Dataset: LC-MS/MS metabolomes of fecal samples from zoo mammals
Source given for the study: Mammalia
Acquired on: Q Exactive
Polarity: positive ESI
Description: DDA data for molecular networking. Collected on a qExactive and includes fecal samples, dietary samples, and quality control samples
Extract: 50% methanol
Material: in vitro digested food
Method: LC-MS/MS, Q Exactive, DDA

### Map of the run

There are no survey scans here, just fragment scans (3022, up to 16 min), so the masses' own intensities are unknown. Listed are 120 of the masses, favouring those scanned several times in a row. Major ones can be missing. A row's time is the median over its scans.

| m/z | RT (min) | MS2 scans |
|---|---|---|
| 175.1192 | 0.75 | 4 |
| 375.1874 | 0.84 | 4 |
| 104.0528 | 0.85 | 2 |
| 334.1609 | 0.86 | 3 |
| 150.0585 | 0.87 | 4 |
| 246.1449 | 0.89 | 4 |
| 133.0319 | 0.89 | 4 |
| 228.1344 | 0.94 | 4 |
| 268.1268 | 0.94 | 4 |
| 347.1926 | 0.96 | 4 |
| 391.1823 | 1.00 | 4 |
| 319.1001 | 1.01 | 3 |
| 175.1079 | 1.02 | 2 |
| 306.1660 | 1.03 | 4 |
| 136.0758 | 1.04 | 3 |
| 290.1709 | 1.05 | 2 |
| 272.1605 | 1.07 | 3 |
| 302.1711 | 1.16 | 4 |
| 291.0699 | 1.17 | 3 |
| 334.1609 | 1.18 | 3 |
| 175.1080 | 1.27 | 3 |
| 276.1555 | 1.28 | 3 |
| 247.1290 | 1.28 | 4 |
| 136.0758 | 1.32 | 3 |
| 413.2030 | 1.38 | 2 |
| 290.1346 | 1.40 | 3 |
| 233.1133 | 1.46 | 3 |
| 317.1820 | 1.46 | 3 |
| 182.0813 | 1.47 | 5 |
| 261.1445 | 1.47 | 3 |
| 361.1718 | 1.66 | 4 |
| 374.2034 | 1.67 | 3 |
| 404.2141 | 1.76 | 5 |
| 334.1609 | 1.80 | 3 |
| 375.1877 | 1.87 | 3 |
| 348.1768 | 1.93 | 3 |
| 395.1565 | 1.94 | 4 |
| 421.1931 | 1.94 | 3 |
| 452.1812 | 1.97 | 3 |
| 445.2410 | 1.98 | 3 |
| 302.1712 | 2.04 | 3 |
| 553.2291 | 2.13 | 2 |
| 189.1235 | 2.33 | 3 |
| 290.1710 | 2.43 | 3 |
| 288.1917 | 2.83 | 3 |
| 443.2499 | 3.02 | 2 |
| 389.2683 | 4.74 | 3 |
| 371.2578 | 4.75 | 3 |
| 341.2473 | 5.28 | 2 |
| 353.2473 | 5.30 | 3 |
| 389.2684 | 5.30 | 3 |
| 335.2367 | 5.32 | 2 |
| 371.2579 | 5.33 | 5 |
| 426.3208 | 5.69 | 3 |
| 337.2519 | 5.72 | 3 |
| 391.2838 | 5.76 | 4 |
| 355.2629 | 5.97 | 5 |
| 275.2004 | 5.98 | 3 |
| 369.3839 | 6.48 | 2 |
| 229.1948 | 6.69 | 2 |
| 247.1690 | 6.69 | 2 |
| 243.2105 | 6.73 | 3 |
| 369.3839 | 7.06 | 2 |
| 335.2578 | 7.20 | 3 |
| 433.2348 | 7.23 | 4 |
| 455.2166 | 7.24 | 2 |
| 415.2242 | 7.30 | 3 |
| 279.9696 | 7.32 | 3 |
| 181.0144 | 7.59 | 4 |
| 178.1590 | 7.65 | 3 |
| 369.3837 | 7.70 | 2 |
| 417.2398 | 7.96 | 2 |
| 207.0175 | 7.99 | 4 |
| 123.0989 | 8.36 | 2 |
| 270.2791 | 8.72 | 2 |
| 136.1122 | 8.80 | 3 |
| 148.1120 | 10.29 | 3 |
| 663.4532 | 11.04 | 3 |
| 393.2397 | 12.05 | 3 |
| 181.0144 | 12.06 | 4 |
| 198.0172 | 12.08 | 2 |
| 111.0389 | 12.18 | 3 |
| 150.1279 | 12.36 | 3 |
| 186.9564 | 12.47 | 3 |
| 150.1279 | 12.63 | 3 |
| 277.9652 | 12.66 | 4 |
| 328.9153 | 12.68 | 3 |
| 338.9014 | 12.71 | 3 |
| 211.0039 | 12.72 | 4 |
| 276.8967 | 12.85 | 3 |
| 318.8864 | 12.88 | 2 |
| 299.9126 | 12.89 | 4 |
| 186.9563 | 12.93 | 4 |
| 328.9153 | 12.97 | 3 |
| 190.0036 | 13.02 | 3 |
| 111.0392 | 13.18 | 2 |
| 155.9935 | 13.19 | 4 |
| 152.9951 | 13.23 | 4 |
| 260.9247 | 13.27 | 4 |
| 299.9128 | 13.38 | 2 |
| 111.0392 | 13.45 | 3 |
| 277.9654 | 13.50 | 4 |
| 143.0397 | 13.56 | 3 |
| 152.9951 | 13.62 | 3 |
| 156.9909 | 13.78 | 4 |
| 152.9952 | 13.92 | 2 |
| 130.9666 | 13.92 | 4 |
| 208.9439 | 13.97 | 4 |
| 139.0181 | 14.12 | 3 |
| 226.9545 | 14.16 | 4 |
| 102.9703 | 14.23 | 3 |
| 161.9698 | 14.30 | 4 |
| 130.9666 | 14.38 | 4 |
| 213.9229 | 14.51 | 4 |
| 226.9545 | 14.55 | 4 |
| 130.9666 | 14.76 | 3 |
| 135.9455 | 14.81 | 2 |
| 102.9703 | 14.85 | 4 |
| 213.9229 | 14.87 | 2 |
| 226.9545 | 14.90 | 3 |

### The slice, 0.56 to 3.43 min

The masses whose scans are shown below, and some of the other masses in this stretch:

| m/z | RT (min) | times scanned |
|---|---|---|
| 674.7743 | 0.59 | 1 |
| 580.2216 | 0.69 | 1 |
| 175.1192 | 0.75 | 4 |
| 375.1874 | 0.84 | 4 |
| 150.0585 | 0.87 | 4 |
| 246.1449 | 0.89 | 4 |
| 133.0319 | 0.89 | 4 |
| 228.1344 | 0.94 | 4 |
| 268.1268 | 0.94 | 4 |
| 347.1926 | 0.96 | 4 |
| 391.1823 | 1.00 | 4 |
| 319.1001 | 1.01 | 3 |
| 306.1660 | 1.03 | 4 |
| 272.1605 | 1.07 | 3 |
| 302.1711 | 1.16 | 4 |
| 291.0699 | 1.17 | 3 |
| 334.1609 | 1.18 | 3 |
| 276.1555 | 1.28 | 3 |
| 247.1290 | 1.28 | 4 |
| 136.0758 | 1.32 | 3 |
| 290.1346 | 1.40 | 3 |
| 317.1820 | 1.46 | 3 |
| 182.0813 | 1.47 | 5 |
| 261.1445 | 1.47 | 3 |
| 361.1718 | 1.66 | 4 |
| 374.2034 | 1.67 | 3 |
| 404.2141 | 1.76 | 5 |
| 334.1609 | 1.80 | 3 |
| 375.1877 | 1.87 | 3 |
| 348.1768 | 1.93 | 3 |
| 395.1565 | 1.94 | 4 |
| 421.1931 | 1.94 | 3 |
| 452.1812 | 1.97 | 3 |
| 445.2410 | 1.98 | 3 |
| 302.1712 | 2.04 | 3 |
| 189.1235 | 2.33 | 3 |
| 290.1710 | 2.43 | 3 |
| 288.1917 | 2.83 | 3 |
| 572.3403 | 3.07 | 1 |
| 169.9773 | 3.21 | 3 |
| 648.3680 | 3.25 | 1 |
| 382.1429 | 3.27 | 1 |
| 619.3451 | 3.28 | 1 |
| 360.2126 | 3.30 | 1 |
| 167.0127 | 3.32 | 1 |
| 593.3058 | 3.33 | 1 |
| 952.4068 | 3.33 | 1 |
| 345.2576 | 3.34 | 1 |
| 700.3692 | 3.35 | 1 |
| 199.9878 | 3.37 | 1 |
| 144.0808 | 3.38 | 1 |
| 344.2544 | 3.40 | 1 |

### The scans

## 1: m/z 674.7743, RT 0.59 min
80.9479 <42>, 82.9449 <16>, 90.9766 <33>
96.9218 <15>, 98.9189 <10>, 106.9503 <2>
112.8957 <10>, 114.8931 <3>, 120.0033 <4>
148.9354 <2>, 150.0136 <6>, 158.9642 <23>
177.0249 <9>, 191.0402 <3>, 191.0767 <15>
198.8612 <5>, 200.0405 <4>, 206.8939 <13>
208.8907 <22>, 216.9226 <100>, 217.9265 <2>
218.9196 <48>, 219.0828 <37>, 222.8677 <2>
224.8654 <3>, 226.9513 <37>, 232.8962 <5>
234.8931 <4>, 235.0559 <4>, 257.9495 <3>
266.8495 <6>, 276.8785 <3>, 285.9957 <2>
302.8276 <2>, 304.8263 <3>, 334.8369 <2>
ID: Reads as inorganic or metal-containing ion. Confidence 0.80.

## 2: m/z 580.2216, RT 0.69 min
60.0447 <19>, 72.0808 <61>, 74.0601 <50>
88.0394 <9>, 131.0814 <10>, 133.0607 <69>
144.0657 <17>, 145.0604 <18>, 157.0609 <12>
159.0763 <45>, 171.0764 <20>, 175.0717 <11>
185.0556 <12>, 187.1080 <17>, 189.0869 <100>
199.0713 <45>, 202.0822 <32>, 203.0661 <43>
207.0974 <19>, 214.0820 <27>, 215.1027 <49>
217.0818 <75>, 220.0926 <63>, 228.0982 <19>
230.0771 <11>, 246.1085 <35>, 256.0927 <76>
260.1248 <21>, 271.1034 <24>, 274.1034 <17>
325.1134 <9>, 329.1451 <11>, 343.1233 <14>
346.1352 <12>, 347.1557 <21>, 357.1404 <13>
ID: Low-mass fragments fit 171.0764 C7H11N2O3+, 159.0763 C6H11N2O3+, 157.0609 C6H9N2O3+, 145.0604 C5H9N2O3+, 144.0657 C6H10NO3+, 131.0814 C5H11N2O2+, 88.0394 C3H6NO2+, 74.0601 C3H8NO+, 72.0808 C4H10N+, 60.0447 C2H6NO+.

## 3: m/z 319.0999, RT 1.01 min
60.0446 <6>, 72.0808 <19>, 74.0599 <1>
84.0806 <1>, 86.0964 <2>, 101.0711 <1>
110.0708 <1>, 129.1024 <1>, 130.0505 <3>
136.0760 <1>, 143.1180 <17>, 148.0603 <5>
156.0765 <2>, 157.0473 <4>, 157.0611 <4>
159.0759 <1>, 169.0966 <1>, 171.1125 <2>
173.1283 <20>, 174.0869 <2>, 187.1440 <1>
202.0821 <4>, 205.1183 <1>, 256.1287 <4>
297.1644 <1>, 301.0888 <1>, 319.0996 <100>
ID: Neutral losses: C6H10O5 to 157.0473. Low-mass fragments fit 174.0869 C6H12N3O3+, 171.1125 C8H15N2O2+, 157.0611 C6H9N2O3+, 156.0765 C6H10N3O2+, 148.0603 C5H10NO4+, 136.0760 C8H10NO+, 129.1024 C6H13N2O+, 110.0708 C5H8N3+, 101.0711 C4H9N2O+, 86.0964 C5H12N+, 74.0599 C3H8NO+, 72.0808 C4H10N+, 60.0446 C2H6NO+.

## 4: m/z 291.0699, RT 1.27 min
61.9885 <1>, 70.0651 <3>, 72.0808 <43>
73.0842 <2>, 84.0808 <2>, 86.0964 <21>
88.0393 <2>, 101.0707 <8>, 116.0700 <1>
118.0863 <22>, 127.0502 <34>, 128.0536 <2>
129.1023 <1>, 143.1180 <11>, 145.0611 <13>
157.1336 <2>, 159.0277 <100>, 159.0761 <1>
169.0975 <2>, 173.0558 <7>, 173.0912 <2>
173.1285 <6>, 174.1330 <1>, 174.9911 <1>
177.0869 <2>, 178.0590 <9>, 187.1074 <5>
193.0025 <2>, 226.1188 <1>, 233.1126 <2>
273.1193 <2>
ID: Tentative composition C10H12N4NaO5+. Confidence 0.66.
Fragment ions: 72.0808: C4H10N+; 101.0707: C4H9N2O+; 127.0502: C5H7N2O2+; 145.0611: C5H9N2O3+; 159.0277: C5H4N4NaO+; 173.0558: C6H9N2O4+; 178.0590: C6H9N3NaO2+
Possible structures for C10H12N4O5 [M+Na]+ (probability): 26% Inosine, O=c1nc[nH]c2c1ncn2C1OC(CO)C(O)C1O; 74% something else

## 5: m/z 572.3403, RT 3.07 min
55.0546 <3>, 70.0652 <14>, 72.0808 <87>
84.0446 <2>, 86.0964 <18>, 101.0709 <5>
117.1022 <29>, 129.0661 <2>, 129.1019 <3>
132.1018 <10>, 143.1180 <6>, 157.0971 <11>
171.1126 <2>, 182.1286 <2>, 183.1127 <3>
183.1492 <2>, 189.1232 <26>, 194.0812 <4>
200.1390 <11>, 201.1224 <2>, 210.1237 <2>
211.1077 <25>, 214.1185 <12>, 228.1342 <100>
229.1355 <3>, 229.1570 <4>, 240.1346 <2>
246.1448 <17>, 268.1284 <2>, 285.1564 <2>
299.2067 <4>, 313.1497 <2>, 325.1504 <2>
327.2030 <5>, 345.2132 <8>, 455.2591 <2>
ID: Likely formula C25H45N7O8 ([M+H]+, ion C25H46N7O8+). Confidence 0.98.
Fragment ions: 70.0652: C4H8N+; 72.0808: C4H10N+; 86.0964: C5H12N+; 101.0709: C4H9N2O+; 117.1022: C5H13N2O+; 132.1018: C6H14NO2+; 143.1180: C7H15N2O+; 157.0971: C7H13N2O2+; 189.1232: C8H17N2O3+; 194.0812: C10H12NO3+; 200.1390: C9H18N3O2+; 211.1077: C10H15N2O3+; 214.1185: C9H16N3O3+; 228.1342: C10H18N3O3+; 246.1448: C10H20N3O4+; 327.2030: C15H27N4O4+; 345.2132: C15H29N4O5+

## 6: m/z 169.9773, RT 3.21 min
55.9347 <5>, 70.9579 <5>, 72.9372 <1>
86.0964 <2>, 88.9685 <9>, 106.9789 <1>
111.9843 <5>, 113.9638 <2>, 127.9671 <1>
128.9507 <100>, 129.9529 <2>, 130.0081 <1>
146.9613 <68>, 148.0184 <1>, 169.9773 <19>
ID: Reads as inorganic or metal-containing ion. Confidence 0.80.

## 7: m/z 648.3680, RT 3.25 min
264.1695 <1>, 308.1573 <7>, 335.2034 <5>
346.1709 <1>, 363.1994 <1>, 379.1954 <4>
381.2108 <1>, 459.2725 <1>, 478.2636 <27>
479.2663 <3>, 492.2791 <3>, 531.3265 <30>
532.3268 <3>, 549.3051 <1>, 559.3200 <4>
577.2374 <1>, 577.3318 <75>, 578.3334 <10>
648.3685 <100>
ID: Likely formula C29H51N7O8 ([M+Na]+, ion C29H51N7NaO8+). Confidence 0.86. Likely class: Polypeptides.
Fragment ions: 335.2034: C12H27N6O5+; 379.1954: C16H28N4NaO5+; 478.2636: C21H37N5NaO6+; 531.3265: C25H44N6NaO5+; 559.3200: C26H44N6NaO6+; 577.3318: C26H46N6NaO7+; 648.3685: precursor

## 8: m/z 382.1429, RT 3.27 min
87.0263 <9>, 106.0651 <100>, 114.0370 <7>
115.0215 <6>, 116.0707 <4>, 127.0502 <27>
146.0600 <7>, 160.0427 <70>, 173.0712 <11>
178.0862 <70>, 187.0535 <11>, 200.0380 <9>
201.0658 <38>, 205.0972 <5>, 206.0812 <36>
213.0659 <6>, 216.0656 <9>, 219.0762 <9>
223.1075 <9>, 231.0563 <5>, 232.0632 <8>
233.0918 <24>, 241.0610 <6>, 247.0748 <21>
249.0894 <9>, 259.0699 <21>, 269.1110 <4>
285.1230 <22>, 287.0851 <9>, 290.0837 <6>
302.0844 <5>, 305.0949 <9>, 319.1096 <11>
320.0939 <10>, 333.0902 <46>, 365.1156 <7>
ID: Likely formula C17H23N3O5S ([M+H]+, ion C17H24N3O5S+). Confidence 0.81.
Fragment ions: 87.0263: C4H7S+; 106.0651: C7H8N+; 114.0370: C5H8NS+; 115.0215: C5H7OS+; 116.0707: C5H10NO2+; 127.0502: C5H7N2O2+; 146.0600: C9H8NO+; 160.0427: C6H10NO2S+; 173.0712: C10H9N2O+; 178.0862: C10H12NO2+; 200.0380: C8H10NO3S+; 201.0658: C11H9N2O2+; 205.0972: C11H13N2O2+; 206.0812: C11H12NO3+; 213.0659: C12H9N2O2+; 219.0762: C11H11N2O3+; 223.1075: C11H15N2O3+; 232.0632: C9H14NO4S+; 233.0918: C12H13N2O3+; 247.0748: C9H15N2O4S+; 269.1110: C16H17N2S+; 285.1230: C16H17N2O3+; 287.0851: C15H15N2O2S+; 290.0837: C15H16NO3S+; 302.0844: C16H16NO3S+; 305.0949: C15H17N2O3S+; 320.0939: C16H18NO4S+; 333.0902: C16H17N2O4S+; 365.1156: C17H21N2O5S+
Possible structures for C17H23N3O5S [M+H]+ (probability): 14% COC(=O)C(NC(=O)C(N)c1ccccc1)C1NC(C(=O)O)C(C)(C)S1 (in silico); 86% something else

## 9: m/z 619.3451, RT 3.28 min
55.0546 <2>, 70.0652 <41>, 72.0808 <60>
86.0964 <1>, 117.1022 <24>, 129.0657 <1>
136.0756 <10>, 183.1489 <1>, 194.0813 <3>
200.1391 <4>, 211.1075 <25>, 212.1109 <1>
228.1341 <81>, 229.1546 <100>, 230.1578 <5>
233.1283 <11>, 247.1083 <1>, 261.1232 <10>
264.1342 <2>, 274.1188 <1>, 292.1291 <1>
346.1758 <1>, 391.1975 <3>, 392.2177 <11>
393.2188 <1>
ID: Tentatively CCC(C)C(NC(=O)C(Cc1ccc(O)cc1)NC(=O)C(CCC(N)=O)NC(=O)C1CCCN1C(=O)C(N)C(C)C)C(=O)O or a related isomer (C30H46N6O8, [M+H]+). Confidence 0.52. Likely class: Polypeptides.
Fragment ions: 70.0652: C4H8N+; 72.0808: C4H10N+; 117.1022: C5H13N2O+; 136.0756: C8H10NO+; 200.1391: C9H18N3O2+; 211.1075: C10H15N2O3+; 228.1341: C10H18N3O3+; 229.1546: C11H21N2O3+; 233.1283: C13H17N2O2+; 261.1232: C14H17N2O3+; 392.2177: C20H30N3O5+

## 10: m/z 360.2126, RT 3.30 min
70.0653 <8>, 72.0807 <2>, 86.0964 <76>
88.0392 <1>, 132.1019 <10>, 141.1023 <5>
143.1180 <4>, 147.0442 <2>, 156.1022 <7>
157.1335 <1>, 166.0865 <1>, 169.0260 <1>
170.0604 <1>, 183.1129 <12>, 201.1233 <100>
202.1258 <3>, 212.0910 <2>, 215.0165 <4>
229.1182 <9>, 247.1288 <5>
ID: Likely formula C16H29N3O6 ([M+H]+, ion C16H30N3O6+). Confidence 0.98. Likely class: Polypeptides.
Fragment ions: 70.0653: C4H8N+; 86.0964: C5H12N+; 132.1019: C6H14NO2+; 141.1023: C7H13N2O+; 143.1180: C7H15N2O+; 156.1022: C8H14NO2+; 183.1129: C9H15N2O2+; 201.1233: C9H17N2O3+; 229.1182: C10H17N2O4+; 247.1288: C10H19N2O5+
Possible structures for C16H29N3O6 [M+H]+ (probability): 11% Asp-Ile-Ile, CCC(C)C(NC(=O)C(NC(=O)C(N)CC(=O)O)C(C)CC)C(=O)O; 8% Asp-Leu-Ile, CCC(C)C(NC(=O)C(CC(C)C)NC(=O)C(N)CC(=O)O)C(=O)O; 7% Asp-Leu-Leu, CC(C)CC(NC(=O)C(CC(C)C)NC(=O)C(N)CC(=O)O)C(=O)O; 7% Asp-Ile-Leu, CCC(C)C(NC(=O)C(N)CC(=O)O)C(=O)NC(CC(C)C)C(=O)O; 67% something else

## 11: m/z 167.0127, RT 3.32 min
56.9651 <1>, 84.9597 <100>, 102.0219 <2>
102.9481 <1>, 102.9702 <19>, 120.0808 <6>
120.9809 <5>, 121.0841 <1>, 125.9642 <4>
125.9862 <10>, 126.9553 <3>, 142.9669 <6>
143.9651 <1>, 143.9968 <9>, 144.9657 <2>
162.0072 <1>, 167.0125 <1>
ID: Reads as inorganic or metal-containing ion. Confidence 0.80.

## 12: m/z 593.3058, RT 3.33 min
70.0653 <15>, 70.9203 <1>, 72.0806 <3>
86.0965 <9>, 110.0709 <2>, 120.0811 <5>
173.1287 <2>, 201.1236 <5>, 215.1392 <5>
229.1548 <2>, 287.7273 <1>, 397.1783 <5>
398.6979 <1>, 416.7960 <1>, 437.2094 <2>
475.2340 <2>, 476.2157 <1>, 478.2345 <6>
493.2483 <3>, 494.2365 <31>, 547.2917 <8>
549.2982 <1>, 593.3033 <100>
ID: Likely formula C26H46N6O7 ([M+K]+, ion C26H46KN6O7+). This ion alone may not settle the call. Confidence 0.89.
Fragment ions: 70.0653: C4H8N+; 72.0806: C4H10N+; 86.0965: C5H12N+; 110.0709: C5H8N3+; 120.0811: C8H10N+; 173.1287: C8H17N2O2+; 201.1236: C9H17N2O3+; 215.1392: C10H19N2O3+; 229.1548: C11H21N2O3+; 397.1783: C22H30KO4+; 476.2157: C22H35KN3O6+; 478.2345: C25H35KN4O3+•; 494.2365: C21H37KN5O6+; 593.3033: precursor

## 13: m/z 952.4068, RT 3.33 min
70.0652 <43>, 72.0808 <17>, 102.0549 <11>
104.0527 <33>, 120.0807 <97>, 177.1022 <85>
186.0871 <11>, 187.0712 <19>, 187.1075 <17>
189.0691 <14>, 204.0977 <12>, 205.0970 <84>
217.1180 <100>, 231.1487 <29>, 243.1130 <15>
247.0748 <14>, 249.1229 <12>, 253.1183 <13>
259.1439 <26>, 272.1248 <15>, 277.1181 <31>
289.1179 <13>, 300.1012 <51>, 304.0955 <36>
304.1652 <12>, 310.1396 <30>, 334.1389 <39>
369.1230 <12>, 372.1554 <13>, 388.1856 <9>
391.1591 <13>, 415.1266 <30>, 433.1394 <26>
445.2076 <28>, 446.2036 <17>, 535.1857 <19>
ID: Tentative composition C41H62N9O15S+. Confidence 0.56.
Fragment ions: 70.0652: C4H8N+; 72.0808: C4H10N+; 102.0549: C4H8NO2+; 104.0527: C4H10NS+; 120.0807: C8H10N+; 177.1022: C10H13N2O+; 186.0871: C7H12N3O3+; 187.0712: C7H11N2O4+; 187.1075: C8H15N2O3+; 204.0977: C7H14N3O4+; 217.1180: C9H17N2O4+; 231.1487: C14H19N2O+; 249.1229: C13H17N2O3+

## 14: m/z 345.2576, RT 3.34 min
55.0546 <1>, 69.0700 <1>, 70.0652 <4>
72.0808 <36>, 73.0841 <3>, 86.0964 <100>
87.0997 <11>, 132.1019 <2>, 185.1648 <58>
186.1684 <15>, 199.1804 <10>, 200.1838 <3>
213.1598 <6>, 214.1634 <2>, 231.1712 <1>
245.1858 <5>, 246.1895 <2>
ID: Likely formula C17H33N3O4 ([M+H]+, ion C17H34N3O4+). What was isolated is the M+1 isotope of that ion. Confidence 0.76.

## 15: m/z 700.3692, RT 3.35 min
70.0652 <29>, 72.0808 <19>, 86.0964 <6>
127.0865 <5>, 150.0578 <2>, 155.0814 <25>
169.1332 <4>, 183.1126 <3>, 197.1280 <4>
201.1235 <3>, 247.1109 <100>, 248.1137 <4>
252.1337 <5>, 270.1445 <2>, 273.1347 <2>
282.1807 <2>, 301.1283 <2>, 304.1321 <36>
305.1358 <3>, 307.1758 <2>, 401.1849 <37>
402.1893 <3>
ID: Likely formula C31H53N7O9S ([M+H]+, ion C31H54N7O9S+). Confidence 0.74.
Fragment ions: 70.0652: C4H8N+; 72.0808: C4H10N+; 86.0964: C5H12N+; 127.0865: C6H11N2O+; 155.0814: C7H11N2O2+; 169.1332: C9H17N2O+; 252.1337: C12H18N3O3+
Possible structures for C31H53N7O9S [M+H]+ (probability): 16% CSCCC(NC(=O)C1CCCN1C(=O)CNC(=O)C1CCCN1C(=O)C(NC(=O)C(NC(=O)C(N)C(C)C)C(C)O)C(C)C)C(=O)O (in silico); 84% something else

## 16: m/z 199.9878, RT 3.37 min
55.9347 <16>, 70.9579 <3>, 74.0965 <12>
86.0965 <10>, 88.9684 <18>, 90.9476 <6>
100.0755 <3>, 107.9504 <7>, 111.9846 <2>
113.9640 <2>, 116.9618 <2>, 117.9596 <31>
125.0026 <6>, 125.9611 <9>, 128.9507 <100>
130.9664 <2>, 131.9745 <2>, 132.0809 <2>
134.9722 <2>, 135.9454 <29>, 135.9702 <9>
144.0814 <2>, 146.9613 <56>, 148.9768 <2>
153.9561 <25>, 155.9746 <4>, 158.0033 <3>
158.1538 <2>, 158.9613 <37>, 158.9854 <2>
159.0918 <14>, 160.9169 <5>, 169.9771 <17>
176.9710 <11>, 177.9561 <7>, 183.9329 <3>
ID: Reads as inorganic or metal-containing ion. Confidence 0.80.

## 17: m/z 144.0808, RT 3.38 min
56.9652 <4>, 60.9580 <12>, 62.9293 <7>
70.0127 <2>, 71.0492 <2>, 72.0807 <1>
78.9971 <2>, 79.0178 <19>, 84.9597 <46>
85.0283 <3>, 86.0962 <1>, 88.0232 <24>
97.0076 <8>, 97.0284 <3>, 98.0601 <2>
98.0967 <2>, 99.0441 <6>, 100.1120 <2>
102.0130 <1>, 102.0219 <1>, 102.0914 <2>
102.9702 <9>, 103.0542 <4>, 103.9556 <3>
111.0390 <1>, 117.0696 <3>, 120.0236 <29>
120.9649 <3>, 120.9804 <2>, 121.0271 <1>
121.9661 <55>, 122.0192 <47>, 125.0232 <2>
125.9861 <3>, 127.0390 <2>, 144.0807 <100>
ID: Tentative composition C10H10N+. The call may need more than this one scan. Some main peaks are unassigned, so the spectrum may be mixed.

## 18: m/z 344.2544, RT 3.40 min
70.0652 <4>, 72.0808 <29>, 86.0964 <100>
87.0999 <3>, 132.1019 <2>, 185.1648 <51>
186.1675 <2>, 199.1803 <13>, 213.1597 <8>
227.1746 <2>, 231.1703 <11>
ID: Tentatively Val-Leu-Ile, CCC(C)C(NC(=O)C(CC(C)C)NC(=O)C(N)C(C)C)C(=O)O or a related isomer (C17H33N3O4, [M+H]+). Confidence 0.51. Likely class: Polypeptides.
Fragment ions: 72.0808: C4H10N+; 86.0964: C5H12N+; 185.1648: C10H21N2O+; 199.1803: C11H23N2O+; 213.1597: C11H21N2O2+; 231.1703: C11H23N2O3+

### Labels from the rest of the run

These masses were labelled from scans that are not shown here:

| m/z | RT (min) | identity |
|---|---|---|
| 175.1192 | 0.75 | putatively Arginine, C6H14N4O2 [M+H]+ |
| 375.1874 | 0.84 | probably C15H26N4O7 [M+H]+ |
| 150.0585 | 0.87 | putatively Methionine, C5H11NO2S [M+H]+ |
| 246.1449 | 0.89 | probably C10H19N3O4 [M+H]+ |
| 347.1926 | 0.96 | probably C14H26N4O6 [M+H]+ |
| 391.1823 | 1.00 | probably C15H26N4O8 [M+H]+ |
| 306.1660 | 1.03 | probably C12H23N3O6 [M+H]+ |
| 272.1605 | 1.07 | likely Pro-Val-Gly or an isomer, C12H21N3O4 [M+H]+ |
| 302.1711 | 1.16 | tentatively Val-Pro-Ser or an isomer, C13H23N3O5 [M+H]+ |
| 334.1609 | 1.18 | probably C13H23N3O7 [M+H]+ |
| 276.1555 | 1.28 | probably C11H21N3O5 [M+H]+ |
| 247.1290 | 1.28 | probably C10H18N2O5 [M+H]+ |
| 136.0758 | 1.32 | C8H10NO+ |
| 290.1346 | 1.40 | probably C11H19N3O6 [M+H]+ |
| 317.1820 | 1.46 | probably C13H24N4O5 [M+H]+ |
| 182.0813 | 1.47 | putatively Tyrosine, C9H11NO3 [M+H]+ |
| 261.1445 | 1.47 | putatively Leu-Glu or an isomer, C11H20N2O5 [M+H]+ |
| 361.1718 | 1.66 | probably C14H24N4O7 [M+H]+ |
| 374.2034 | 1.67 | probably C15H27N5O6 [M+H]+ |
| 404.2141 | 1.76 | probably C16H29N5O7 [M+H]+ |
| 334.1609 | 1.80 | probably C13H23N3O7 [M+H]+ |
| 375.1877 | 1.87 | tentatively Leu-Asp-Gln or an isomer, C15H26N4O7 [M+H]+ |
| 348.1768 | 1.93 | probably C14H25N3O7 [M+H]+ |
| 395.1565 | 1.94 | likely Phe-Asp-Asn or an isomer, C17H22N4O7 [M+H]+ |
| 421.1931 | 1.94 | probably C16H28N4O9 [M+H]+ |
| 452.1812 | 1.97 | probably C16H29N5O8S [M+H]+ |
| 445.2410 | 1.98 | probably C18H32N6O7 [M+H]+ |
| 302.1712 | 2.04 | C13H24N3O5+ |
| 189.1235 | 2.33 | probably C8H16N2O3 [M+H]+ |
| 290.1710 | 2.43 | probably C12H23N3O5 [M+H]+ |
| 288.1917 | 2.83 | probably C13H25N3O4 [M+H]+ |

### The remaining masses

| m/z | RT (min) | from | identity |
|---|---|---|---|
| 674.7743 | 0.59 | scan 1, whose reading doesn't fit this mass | no label |
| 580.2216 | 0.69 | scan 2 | no label |
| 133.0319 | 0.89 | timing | probably [M+H-NH3]+ of the molecule that gives 150.0585 (putatively Methionine) |
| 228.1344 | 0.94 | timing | probably [M+H-H2O]+ of the molecule that gives 246.1449 (C10H19N3O4) |
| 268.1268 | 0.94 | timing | probably [M+Na]+ of the molecule that gives 246.1449 (C10H19N3O4) |
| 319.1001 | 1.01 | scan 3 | no label |
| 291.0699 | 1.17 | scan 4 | tentatively C10H12N4NaO5+ |
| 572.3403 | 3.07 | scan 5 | probably C25H45N7O8 [M+H]+ |
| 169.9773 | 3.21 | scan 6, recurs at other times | probably an inorganic or metal-containing ion (perhaps background, or a peak's tail) |
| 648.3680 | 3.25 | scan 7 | probably C29H51N7O8 [M+Na]+ |
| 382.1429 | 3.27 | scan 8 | probably C17H23N3O5S [M+H]+ |
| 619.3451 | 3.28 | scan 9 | tentatively CCC(C)C(NC(=O)C(Cc1ccc(O)cc1)NC(=O)C(CCC(N)=O)NC(=O)C1CCCN1C(=O)C(N)C(C)C)C(=O)O or an isomer, C30H46N6O8 [M+H]+ |
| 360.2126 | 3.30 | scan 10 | probably C16H29N3O6 [M+H]+ |
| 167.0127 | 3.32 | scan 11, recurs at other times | probably an inorganic or metal-containing ion (perhaps background, or a peak's tail) |
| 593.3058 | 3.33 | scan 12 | probably C26H46N6O7 [M+K]+ |
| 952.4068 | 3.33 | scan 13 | tentatively C41H62N9O15S+ |
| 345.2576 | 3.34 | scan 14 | perhaps an isotope peak of C17H34N3O4+ |
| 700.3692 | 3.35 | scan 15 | probably C31H53N7O9S [M+H]+ |
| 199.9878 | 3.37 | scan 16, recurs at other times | probably an inorganic or metal-containing ion (perhaps background, or a peak's tail) |
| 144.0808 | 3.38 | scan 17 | tentatively C10H10N+ (the spectrum may be mixed) |
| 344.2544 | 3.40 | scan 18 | tentatively Val-Leu-Ile or an isomer, C17H33N3O4 [M+H]+ |

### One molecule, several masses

- At 0.87 min, 2 masses probably come from one molecule, putatively Methionine (C5H11NO2S): 150.0585 [M+H]+ and 133.0319 [M+H-NH3]+.
- At 0.89 min, 3 masses probably come from one molecule, C10H19N3O4: 246.1449 [M+H]+, 268.1268 [M+Na]+ and 228.1344 [M+H-H2O]+.